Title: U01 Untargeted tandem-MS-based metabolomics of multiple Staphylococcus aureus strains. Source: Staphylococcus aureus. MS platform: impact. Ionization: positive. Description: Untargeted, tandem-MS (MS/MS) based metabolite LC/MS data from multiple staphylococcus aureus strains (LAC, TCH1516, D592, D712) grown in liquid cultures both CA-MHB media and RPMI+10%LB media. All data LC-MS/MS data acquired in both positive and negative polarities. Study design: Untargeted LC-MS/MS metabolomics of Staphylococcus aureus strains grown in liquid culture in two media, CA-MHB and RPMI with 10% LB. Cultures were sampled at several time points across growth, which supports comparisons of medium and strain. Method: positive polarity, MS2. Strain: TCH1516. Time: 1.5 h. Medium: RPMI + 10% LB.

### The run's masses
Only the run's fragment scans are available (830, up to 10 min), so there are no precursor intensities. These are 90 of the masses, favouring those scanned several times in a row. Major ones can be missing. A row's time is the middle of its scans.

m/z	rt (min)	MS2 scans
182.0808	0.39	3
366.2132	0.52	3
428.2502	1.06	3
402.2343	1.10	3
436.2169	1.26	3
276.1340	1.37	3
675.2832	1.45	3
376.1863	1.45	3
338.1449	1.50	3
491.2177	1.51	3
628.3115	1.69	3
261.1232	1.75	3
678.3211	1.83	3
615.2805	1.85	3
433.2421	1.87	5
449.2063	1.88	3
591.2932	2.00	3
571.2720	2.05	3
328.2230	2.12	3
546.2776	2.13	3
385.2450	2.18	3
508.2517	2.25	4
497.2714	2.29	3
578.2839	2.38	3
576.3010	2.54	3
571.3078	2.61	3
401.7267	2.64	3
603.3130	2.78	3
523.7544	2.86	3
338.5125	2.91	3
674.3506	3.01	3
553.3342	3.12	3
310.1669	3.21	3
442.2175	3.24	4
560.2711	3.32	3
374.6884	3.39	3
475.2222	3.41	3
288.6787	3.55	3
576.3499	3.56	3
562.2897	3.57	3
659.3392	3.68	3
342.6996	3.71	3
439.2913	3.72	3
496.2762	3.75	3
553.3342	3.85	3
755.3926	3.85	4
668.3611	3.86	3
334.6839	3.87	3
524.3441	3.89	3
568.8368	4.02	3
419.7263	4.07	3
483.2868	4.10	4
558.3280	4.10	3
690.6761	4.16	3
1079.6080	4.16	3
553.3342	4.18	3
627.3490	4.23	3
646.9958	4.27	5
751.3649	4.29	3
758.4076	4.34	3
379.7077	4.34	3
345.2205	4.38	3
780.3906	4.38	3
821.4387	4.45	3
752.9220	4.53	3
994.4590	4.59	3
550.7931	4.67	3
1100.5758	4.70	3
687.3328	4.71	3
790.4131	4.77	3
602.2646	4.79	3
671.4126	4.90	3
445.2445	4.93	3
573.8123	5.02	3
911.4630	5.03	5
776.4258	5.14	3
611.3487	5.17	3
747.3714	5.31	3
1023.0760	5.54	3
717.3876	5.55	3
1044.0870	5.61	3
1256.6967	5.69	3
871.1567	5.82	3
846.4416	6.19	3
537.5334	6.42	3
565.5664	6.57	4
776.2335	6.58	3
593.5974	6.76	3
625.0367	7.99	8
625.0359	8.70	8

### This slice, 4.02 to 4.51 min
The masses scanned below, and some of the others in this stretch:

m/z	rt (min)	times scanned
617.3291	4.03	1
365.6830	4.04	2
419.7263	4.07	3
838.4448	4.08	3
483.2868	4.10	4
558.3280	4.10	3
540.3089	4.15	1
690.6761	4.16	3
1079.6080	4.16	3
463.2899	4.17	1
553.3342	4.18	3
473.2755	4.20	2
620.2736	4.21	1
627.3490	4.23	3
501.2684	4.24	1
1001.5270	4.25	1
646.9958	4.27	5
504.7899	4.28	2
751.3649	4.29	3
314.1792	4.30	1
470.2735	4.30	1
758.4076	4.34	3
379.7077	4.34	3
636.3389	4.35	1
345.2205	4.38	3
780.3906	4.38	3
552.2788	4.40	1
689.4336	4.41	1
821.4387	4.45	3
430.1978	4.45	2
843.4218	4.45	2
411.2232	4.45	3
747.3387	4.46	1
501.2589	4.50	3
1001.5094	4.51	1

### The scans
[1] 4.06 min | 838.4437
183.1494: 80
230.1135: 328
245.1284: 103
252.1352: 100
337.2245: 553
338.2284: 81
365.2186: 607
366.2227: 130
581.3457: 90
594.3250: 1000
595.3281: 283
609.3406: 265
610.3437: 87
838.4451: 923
Tentatively CCC(C)C(NC(=O)C1CCCN1C(=O)CNC(=O)C1CCCN1C(=O)C(Cc1ccccc1)NC(=O)C1CCCN1)C(=O)N1CCCC1C(=O)NC(CC(N)=O)C(=O)O or a related isomer (C41H59N9O10, [M+H]+). Estimated probability 0.52. Likely class: Peptidomimetics.

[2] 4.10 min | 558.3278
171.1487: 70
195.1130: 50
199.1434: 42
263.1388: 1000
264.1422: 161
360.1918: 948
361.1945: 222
Likely CC(C)C(N)C(=O)NC(C(=O)N1CCCC1C(=O)N1CCCC1C(=O)NC(Cc1ccccc1)C(=O)O)C(C)C or a close isomer (C29H43N5O6, [M+H]+). Estimated probability 0.78. Likely class: Polypeptides.

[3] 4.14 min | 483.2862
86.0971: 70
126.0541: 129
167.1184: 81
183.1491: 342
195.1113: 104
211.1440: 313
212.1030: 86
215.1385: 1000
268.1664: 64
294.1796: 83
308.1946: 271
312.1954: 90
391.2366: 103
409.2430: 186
Small ions: 167.1184 C9H15N2O+, 86.0971 C5H12N+.

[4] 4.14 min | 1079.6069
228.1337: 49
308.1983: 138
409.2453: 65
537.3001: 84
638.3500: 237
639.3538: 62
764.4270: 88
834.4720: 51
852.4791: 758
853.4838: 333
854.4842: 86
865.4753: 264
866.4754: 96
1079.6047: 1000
Fragments: 308.1983 C21H26NO+, 228.1337 C10H18N3O3+. Tentatively CCC(C)C(NC(=O)C(N)CC(N)=O)C(=O)N1CCCC1C(=O)N1CCCC1C(=O)NC(CC(C)C)C(=O)NC(C(=O)NC(CCC(N)=O)C(=O)NC(C(=O)N1CCCC1C(=O)NC(C(=O)O)C(C)C)C(C)O)C(C)O or a related isomer (C49H82N12O15, [M+H]+). Estimated probability 0.51. Likely class: Polypeptides.
Chance of each structure for C49H82N12O15 [M+H]+:
  CCC(C)C(NC(=O)C(N)CC(N)=O)C(=O)N1CCCC1C(=O)N1CCCC1C(=O)NC(CC(C)C)C(=O)NC(C(=O)NC(CCC(N)=O)C(=O)NC(C(=O)N1CCCC1C(=O)NC(C(=O)O)C(C)C)C(C)O)C(C)O (34%)
  CC(C)CC(NC(=O)C1CCCN1C(=O)C1CCCN1C(=O)C(CC(C)C)NC(=O)C(N)CC(N)=O)C(=O)NC(C(=O)NC(CCC(N)=O)C(=O)NC(C(=O)N1CCCC1C(=O)NC(C(=O)O)C(C)C)C(C)O)C(C)O (in silico) (3%)
  none of these (63%)

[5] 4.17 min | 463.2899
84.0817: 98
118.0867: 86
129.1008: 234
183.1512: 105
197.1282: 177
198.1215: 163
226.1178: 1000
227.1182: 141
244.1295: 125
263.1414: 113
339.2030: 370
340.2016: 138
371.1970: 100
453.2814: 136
Small ions: 118.0867 C5H12NO2+, 84.0817 C5H10N+.

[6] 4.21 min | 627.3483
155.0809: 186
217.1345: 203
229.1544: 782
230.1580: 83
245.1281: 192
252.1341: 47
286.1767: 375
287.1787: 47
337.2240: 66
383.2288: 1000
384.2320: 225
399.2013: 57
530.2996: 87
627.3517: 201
Fragment formulas: 399.2013 C21H27N4O4+, 252.1341 C12H18N3O3+, 245.1281 C14H17N2O2+, 229.1544 C11H21N2O3+, 155.0809 C7H11N2O2+. Likely Isoleucine, L-prolyl-phenylalanyl-prolylglycyl-prolyl-, CCC(C)C(NC(=O)C1CCCN1C(=O)CNC(=O)C1CCCN1C(=O)C(Cc1ccccc1)NC(=O)C1CCCN1)C(=O)O or a close isomer (C32H46N6O7, [M+H]+). Estimated probability 0.71. Likely class: Polypeptides.

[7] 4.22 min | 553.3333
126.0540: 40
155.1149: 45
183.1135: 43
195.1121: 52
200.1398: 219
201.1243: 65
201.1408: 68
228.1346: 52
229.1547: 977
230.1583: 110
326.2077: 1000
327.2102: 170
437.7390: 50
Assigned ions: 229.1547 C11H21N2O3+, 195.1121 C10H15N2O2+, 183.1135 C9H15N2O2+, 126.0540 C6H8NO2+. Tentatively CCC(C)C(NC(=O)C(N)CC(N)=O)C(=O)N1CCCC1C(=O)N1CCCC1C(=O)NC(CC(C)C)C(=O)O or a related isomer (C26H44N6O7, [M+H]+). Estimated probability 0.52. Likely class: Polypeptides.

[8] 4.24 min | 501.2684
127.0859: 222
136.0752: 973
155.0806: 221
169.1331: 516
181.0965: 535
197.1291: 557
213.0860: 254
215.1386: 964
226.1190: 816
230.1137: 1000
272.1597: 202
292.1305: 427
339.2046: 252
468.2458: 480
No annotation.

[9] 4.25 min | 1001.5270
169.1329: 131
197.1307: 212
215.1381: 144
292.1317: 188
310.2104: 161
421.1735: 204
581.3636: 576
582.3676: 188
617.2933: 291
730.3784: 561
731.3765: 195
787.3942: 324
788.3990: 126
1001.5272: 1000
Tentatively CC(C)CC(NC(=O)C(NC(=O)C1CCCN1C(=O)C(CCC(=O)O)NC(=O)C(CCC(N)=O)NC(=O)C(N)Cc1ccc(O)cc1)C(C)C)C(=O)NCC(=O)N1CCCC1C(=O)NC(C(=O)O)C(C)C or a related isomer (C47H72N10O14, [M+H]+). This scan alone may not settle the call. Estimated probability 0.50.
Chance of each structure for C47H72N10O14 [M+H]+:
  CC(C)CC(NC(=O)C(NC(=O)C1CCCN1C(=O)C(CCC(=O)O)NC(=O)C(CCC(N)=O)NC(=O)C(N)Cc1ccc(O)cc1)C(C)C)C(=O)NCC(=O)N1CCCC1C(=O)NC(C(=O)O)C(C)C (15%)
  none of these (85%)

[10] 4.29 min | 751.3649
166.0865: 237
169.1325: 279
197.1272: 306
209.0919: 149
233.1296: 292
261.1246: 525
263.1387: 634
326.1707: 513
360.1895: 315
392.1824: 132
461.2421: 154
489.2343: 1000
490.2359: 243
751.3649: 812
Peaks explained: 360.1895 C19H26N3O4+, 263.1387 C14H19N2O3+, 233.1296 C18H17+, 197.1272 C10H17N2O2+. Likely CC(C)C(NC(=O)C1CCCN1C(=O)C(N)Cc1ccc(O)cc1)C(=O)NC(CCC(=O)O)C(=O)N1CCCC1C(=O)NC(Cc1ccccc1)C(=O)O or a close isomer (C38H50N6O10, [M+H]+). Estimated probability 0.77.

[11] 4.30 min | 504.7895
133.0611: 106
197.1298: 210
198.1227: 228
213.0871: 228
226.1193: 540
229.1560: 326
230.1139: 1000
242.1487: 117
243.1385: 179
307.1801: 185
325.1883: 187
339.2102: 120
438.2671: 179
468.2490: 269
No annotation.

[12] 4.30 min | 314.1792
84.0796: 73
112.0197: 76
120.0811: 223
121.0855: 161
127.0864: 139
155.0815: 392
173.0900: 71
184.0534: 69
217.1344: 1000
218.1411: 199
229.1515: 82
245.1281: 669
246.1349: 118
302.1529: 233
Small ions: 121.0855 C5H13O3+, 120.0811 C8H10N+, 84.0796 C5H10N+. Possible markers: 120.0811 (phenylalanine immonium).

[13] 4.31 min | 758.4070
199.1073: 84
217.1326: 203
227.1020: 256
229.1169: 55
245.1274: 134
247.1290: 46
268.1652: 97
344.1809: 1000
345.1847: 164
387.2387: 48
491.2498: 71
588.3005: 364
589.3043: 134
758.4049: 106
Assigned product ions: 268.1652 C13H22N3O3+, 245.1274 C14H17N2O2+, 217.1326 C13H17N2O+, 199.1073 C9H15N2O3+. Ion C37H56N7O10+, likely [M+H]+ of C37H55N7O10; structure open. Estimated probability 0.88. Likely class: Carboxylic acids and derivatives.
Chance of each structure for C37H55N7O10 [M+H]+:
  CC(NC(=O)C(N)C(C)C)C(=O)N1CCCC1C(=O)NC(Cc1ccccc1)C(=O)N1CCCC1C(=O)NC(CCC(=O)O)C(=O)NC(C(=O)O)C(C)C (in silico) (22%)
  none of these (78%)

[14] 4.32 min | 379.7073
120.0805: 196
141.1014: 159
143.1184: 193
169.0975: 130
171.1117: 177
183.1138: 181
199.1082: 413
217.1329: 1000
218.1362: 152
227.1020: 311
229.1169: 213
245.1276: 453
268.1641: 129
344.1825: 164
Small ions: 143.1184 C7H15N2O+, 120.0805 C8H10N+. Possible markers: 120.0805 (phenylalanine immonium).

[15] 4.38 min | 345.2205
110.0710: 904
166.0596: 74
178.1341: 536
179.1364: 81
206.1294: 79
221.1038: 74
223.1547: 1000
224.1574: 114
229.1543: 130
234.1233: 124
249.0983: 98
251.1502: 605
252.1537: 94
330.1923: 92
Likely magnesium adduct ion: MgC13H34N2O5Na+. Estimated probability 0.51.

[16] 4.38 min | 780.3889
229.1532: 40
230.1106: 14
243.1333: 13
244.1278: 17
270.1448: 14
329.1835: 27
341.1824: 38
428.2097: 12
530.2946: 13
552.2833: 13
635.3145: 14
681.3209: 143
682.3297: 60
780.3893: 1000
Appears at about the same time as scan 13, and together they fit one molecule, C37H55N7O10, as [M+H]+ there and [M+Na]+ here. So this ion is probably C37H55N7NaO10+.

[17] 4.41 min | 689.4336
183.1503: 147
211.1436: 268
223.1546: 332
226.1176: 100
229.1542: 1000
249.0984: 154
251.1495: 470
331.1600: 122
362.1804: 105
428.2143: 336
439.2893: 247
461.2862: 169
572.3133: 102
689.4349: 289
Assigned product ions: 229.1542 C11H21N2O3+, 211.1436 C11H19N2O2+. Tentatively CC(C)CC(N)C(=O)NC(Cc1cnc[nH]1)C(=O)NC(CC(C)C)C(=O)N1CCCC1C(=O)NC(CC(C)C)C(=O)N1CCCC1C(=O)O or a related isomer (C34H56N8O7, [M+H]+). Estimated probability 0.52. Likely class: Polypeptides.
Chance of each structure for C34H56N8O7 [M+H]+:
  CC(C)CC(N)C(=O)NC(Cc1cnc[nH]1)C(=O)NC(CC(C)C)C(=O)N1CCCC1C(=O)NC(CC(C)C)C(=O)N1CCCC1C(=O)O (7%)
  CC(C)CC(NC(=O)C1CCCN1C(=O)C(CC(C)C)NC(=O)C1CCCN1C(=O)C(CC(C)C)NC(=O)C(N)Cc1cnc[nH]1)C(=O)O (4%)
  none of these (89%)

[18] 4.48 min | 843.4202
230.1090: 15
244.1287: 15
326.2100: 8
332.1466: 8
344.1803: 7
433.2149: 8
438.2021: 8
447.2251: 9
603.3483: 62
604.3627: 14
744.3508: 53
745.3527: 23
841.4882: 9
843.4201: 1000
Ion C38H60N8NaO12+, likely [M+Na]+ of C38H60N8O12; structure open. Another ion of the same compound would help confirm this. Estimated probability 0.86.

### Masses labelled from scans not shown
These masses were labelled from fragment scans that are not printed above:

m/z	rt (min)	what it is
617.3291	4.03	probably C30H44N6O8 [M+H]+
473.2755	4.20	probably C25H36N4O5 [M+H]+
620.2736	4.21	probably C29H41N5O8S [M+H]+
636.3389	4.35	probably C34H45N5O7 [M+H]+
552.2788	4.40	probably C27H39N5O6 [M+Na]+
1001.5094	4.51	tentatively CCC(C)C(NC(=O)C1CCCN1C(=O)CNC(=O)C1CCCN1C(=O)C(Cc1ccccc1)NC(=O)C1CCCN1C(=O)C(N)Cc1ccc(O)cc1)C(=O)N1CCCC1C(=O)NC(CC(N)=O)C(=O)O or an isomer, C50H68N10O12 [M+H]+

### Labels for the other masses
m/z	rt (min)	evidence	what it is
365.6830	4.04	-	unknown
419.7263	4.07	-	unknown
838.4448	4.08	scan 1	tentatively CCC(C)C(NC(=O)C1CCCN1C(=O)CNC(=O)C1CCCN1C(=O)C(Cc1ccccc1)NC(=O)C1CCCN1)C(=O)N1CCCC1C(=O)NC(CC(N)=O)C(=O)O or an isomer, C41H59N9O10 [M+H]+
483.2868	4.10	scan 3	unknown
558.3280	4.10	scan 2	likely CC(C)C(N)C(=O)NC(C(=O)N1CCCC1C(=O)N1CCCC1C(=O)NC(Cc1ccccc1)C(=O)O)C(C)C or an isomer, C29H43N5O6 [M+H]+
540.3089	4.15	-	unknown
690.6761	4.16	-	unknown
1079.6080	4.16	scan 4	tentatively CCC(C)C(NC(=O)C(N)CC(N)=O)C(=O)N1CCCC1C(=O)N1CCCC1C(=O)NC(CC(C)C)C(=O)NC(C(=O)NC(CCC(N)=O)C(=O)NC(C(=O)N1CCCC1C(=O)NC(C(=O)O)C(C)C)C(C)O)C(C)O or an isomer, C49H82N12O15 [M+H]+
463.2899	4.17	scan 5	unknown
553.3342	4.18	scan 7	tentatively CCC(C)C(NC(=O)C(N)CC(N)=O)C(=O)N1CCCC1C(=O)N1CCCC1C(=O)NC(CC(C)C)C(=O)O or an isomer, C26H44N6O7 [M+H]+
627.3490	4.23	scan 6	likely Isoleucine, L-prolyl-phenylalanyl-prolylglycyl-prolyl- or an isomer, C32H46N6O7 [M+H]+
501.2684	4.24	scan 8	unknown
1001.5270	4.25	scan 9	tentatively CC(C)CC(NC(=O)C(NC(=O)C1CCCN1C(=O)C(CCC(=O)O)NC(=O)C(CCC(N)=O)NC(=O)C(N)Cc1ccc(O)cc1)C(C)C)C(=O)NCC(=O)N1CCCC1C(=O)NC(C(=O)O)C(C)C or an isomer, C47H72N10O14 [M+H]+
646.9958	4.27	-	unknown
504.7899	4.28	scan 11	unknown
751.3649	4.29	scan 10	likely CC(C)C(NC(=O)C1CCCN1C(=O)C(N)Cc1ccc(O)cc1)C(=O)NC(CCC(=O)O)C(=O)N1CCCC1C(=O)NC(Cc1ccccc1)C(=O)O or an isomer, C38H50N6O10 [M+H]+
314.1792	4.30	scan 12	unknown
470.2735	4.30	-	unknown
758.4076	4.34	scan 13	probably C37H55N7O10 [M+H]+
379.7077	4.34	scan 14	unknown
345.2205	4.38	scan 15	probably a magnesium adduct ion
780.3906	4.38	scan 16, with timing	probably [M+Na]+ of the molecule that gives 758.4076 (C37H55N7O10)
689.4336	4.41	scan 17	tentatively CC(C)CC(N)C(=O)NC(Cc1cnc[nH]1)C(=O)NC(CC(C)C)C(=O)N1CCCC1C(=O)NC(CC(C)C)C(=O)N1CCCC1C(=O)O or an isomer, C34H56N8O7 [M+H]+
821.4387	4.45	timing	probably [M+H]+ of the molecule that gives 843.4218 (C38H60N8O12)
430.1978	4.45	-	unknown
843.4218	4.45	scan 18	probably C38H60N8O12 [M+Na]+
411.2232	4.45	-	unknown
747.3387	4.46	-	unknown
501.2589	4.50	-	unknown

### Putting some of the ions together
- At 4.34 min, 2 masses probably come from one molecule, C37H55N7O10: 758.4076 [M+H]+ and 780.3906 [M+Na]+.
- At 4.45 min, 2 masses probably come from one molecule, C38H60N8O12: 843.4218 [M+Na]+ and 821.4387 [M+H]+.